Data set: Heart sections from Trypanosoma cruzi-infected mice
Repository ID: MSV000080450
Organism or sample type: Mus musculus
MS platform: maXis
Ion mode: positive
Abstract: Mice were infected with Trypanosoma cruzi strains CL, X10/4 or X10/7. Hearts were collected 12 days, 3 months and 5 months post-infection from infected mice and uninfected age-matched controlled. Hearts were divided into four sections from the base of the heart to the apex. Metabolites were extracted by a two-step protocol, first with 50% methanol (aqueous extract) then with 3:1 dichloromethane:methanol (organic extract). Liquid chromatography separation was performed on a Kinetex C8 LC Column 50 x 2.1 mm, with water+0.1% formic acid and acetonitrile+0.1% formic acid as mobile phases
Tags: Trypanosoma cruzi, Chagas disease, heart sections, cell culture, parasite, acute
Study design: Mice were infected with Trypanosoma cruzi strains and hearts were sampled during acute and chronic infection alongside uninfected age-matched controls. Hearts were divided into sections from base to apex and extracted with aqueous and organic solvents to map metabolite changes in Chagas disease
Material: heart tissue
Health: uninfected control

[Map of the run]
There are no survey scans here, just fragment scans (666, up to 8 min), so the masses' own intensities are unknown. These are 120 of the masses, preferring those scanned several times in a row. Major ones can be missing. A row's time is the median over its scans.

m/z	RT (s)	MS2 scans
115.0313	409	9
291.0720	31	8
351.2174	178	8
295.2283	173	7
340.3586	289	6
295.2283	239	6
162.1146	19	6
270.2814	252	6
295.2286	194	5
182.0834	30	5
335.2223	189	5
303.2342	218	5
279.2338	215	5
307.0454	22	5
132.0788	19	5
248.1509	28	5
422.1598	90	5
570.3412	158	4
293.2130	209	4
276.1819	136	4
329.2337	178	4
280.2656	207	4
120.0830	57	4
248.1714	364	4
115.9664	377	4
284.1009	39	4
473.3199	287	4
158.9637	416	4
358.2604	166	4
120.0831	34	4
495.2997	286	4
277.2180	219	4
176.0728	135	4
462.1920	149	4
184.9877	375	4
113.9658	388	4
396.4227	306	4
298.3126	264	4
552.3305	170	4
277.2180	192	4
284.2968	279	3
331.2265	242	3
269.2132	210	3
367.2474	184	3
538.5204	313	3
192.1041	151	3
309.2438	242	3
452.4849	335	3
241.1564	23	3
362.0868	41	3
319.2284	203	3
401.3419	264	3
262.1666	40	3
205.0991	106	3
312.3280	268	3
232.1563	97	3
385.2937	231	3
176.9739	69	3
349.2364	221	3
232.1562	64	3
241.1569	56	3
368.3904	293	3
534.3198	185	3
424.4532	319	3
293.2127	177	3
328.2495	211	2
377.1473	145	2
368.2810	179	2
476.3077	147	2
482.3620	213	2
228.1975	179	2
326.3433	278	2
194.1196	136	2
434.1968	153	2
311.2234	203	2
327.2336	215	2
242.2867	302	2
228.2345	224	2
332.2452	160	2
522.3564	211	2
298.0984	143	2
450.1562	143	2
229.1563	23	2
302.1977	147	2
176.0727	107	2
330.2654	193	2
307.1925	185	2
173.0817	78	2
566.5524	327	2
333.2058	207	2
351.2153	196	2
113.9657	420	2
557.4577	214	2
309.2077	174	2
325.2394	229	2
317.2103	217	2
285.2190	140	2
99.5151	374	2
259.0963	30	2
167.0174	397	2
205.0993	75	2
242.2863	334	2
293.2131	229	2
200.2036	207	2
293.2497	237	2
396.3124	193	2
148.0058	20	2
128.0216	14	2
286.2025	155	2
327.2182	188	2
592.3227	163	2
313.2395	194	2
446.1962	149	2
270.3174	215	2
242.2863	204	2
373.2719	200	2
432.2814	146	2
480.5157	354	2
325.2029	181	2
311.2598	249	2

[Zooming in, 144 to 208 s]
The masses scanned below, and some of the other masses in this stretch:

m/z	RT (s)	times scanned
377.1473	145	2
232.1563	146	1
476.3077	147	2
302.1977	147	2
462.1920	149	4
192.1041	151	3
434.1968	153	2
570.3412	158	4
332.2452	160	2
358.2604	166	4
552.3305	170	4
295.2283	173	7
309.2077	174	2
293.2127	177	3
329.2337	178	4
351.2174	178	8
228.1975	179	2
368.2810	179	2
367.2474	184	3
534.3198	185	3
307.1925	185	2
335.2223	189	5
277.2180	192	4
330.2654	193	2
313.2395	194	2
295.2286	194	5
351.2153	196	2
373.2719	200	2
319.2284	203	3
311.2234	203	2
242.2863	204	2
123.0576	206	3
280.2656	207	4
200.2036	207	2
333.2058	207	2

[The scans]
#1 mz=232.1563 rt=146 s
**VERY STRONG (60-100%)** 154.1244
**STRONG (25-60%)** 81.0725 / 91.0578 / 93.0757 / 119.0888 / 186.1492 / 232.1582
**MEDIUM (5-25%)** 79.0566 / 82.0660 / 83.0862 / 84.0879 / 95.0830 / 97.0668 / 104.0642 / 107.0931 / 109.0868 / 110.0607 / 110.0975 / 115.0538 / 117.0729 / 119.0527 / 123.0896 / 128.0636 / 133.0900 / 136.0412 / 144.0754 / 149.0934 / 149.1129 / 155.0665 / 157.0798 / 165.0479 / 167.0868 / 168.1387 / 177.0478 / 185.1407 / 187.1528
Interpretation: The ion is C11H22NO4+. This scan alone may not settle the call. Some main peaks are unassigned, so the spectrum may be mixed.

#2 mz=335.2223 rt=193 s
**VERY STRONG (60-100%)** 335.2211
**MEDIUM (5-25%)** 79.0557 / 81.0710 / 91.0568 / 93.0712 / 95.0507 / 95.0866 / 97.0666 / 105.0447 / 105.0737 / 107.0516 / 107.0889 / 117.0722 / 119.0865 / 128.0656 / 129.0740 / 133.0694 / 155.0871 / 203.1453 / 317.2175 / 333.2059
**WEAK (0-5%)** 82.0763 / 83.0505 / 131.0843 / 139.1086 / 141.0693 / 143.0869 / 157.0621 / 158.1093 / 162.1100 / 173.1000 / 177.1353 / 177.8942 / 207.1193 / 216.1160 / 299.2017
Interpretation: The ion is C20H31O4+. This scan alone may not settle the call.

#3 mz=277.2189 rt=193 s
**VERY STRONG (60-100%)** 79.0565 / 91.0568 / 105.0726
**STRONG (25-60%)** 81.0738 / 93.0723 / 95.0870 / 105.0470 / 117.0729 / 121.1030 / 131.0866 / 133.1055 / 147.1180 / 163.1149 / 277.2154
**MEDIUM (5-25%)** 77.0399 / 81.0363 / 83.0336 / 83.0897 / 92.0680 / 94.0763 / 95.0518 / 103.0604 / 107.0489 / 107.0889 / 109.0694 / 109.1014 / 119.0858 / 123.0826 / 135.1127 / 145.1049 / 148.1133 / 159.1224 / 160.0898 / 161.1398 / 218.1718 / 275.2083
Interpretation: The ion is C18H29O2+. This scan alone may not settle the call. Some main peaks are unassigned, so the spectrum may be mixed.

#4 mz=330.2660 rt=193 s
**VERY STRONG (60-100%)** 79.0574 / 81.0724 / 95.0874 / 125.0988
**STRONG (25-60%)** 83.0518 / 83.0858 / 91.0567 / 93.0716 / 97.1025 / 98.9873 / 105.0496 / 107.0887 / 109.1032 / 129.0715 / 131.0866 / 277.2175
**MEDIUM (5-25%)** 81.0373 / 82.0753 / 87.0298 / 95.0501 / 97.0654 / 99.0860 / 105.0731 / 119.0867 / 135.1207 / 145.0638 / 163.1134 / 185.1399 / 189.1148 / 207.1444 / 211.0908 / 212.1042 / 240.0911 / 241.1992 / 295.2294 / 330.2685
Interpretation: Tentative composition C18H36NO4+. This scan alone may not settle the call. Some main peaks are unassigned, so the spectrum may be mixed.

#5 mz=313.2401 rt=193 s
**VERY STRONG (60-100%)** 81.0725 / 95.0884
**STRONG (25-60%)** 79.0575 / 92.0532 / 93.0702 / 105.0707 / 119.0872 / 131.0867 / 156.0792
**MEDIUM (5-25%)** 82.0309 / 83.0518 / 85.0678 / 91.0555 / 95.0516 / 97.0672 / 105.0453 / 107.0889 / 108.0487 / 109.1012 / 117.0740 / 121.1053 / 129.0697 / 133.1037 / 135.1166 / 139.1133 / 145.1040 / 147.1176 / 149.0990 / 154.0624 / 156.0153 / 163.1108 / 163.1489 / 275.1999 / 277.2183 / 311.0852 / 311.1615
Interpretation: Tentative composition C18H33O4+. Some main peaks are unassigned, so the spectrum may be mixed.

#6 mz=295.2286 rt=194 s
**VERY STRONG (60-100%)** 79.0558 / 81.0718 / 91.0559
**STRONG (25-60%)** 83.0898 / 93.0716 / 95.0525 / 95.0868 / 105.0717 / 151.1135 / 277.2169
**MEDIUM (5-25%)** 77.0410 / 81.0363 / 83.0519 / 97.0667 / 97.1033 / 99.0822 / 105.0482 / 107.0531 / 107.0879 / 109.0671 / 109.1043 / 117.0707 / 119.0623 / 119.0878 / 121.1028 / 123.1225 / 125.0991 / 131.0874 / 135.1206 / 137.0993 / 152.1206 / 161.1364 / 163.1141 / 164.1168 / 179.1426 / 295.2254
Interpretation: The ion is C18H31O3+. This scan alone may not settle the call. Some main peaks are unassigned, so the spectrum may be mixed.

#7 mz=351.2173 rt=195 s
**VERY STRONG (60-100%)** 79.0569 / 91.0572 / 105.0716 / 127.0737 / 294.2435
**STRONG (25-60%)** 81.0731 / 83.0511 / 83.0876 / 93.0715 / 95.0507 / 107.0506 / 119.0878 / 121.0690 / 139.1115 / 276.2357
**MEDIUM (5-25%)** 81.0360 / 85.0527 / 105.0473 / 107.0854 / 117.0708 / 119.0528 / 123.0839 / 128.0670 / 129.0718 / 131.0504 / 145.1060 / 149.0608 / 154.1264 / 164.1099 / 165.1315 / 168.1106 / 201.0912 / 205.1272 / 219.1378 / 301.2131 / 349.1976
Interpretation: Likely formula C20H30O5 ([M+H]+, ion C20H31O5+). Some main peaks are unassigned, so the spectrum may be mixed.

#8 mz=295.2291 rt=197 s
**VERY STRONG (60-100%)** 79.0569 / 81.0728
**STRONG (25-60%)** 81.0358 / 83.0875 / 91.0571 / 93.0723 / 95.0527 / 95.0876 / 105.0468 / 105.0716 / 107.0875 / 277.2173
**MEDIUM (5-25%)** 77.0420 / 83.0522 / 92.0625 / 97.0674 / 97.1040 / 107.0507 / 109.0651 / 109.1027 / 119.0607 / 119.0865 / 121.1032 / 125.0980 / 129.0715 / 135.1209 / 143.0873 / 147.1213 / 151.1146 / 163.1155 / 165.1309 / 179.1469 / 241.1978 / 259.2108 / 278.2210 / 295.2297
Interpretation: The ion is C18H31O3+. This scan alone may not settle the call. Some main peaks are unassigned, so the spectrum may be mixed.

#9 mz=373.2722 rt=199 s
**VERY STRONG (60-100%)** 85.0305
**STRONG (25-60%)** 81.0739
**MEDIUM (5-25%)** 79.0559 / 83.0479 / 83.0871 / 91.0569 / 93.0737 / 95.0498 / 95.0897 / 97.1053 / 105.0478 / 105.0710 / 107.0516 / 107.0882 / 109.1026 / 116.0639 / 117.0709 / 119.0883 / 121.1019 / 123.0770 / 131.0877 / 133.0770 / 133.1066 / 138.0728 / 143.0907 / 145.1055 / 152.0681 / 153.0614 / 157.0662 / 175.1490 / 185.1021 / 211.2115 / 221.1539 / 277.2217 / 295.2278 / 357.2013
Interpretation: Tentative composition C24H37O3+. Some main peaks are unassigned, so the spectrum may be mixed.

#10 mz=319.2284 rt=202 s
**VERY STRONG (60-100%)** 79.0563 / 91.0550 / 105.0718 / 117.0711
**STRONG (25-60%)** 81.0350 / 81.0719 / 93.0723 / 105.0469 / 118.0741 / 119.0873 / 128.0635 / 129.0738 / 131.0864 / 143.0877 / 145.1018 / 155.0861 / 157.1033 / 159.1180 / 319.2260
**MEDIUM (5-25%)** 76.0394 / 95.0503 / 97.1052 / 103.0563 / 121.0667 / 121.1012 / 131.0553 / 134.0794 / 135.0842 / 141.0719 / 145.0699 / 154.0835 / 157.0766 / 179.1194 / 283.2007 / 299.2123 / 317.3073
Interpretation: The ion is C20H31O3+. This scan alone may not settle the call. Some main peaks are unassigned, so the spectrum may be mixed.

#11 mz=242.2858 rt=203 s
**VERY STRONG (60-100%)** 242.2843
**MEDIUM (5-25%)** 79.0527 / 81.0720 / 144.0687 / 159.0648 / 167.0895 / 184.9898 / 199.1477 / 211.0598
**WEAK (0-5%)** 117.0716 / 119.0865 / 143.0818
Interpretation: Tentative composition C16H36N+. This scan alone may not settle the call.

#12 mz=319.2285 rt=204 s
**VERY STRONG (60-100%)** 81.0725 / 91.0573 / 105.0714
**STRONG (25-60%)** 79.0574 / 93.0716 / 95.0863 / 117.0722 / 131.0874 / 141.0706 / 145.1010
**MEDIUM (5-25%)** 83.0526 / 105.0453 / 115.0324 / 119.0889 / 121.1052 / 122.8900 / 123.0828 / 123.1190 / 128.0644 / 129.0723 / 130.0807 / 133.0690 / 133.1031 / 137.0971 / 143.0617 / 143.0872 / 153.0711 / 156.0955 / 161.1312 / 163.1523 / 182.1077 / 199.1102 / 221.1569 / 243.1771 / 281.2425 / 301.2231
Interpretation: The ion is C20H31O3+. This scan alone may not settle the call. Some main peaks are unassigned, so the spectrum may be mixed.

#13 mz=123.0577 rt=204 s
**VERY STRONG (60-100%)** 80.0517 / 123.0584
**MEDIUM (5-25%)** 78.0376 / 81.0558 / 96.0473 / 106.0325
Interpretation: Precursor loses HCN to 96.0473, HNCO to 80.0517.

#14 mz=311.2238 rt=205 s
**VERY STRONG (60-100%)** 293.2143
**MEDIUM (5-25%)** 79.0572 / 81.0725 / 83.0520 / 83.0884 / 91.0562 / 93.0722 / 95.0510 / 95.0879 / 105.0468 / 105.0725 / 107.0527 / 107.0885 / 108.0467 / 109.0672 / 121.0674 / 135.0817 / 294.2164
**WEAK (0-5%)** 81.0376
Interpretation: Likely formula C18H30O4 ([M+H]+, ion C18H31O4+). Estimated probability 0.80.
Peak assignments: 135.0817 C9H11O+ | 293.2143 C18H29O3+ loss of H2O

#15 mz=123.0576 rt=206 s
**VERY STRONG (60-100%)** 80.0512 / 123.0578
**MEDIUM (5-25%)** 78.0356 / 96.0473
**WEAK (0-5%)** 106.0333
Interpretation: Tentative composition C4H12O2P+. Possibly formed in the source.

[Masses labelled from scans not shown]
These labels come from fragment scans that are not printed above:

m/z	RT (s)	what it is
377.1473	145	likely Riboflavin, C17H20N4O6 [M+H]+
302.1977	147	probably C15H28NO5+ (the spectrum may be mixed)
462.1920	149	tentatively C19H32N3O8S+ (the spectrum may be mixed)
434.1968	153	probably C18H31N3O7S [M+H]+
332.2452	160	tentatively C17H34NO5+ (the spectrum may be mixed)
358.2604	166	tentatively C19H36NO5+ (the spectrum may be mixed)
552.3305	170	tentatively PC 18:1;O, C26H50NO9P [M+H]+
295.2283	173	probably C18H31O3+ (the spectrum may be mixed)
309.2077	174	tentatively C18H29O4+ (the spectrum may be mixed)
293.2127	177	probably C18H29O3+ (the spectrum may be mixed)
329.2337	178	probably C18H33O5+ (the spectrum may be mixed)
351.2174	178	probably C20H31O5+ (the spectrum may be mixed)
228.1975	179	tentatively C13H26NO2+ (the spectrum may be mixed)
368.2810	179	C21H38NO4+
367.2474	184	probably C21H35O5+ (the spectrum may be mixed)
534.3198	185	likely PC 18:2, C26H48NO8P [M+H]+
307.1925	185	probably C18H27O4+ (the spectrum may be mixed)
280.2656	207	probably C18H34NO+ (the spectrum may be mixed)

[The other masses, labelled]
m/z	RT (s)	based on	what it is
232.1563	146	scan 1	probably C11H22NO4+ (the spectrum may be mixed)
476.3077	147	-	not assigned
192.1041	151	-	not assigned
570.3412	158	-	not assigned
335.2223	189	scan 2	probably C20H31O4+
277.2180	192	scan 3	probably C18H29O2+ (the spectrum may be mixed)
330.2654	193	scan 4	tentatively C18H36NO4+ (the spectrum may be mixed)
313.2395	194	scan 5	tentatively C18H33O4+ (the spectrum may be mixed)
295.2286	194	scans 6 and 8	probably C18H31O3+ (the spectrum may be mixed)
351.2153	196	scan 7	probably C20H30O5 [M+H]+ (the spectrum may be mixed)
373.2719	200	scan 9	tentatively C24H37O3+ (the spectrum may be mixed)
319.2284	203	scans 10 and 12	probably C20H31O3+ (the spectrum may be mixed)
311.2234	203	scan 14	probably C18H30O4 [M+H]+
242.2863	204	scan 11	tentatively C16H36N+
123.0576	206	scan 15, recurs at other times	tentatively C4H12O2P+ (perhaps background, or a peak's tail)
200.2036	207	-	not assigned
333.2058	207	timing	probably [M+Na]+ of the molecule that gives 311.2234 (C18H30O4)

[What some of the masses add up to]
- At 203 s, 2 masses probably come from one molecule, C18H30O4: 311.2234 [M+H]+ and 333.2058 [M+Na]+.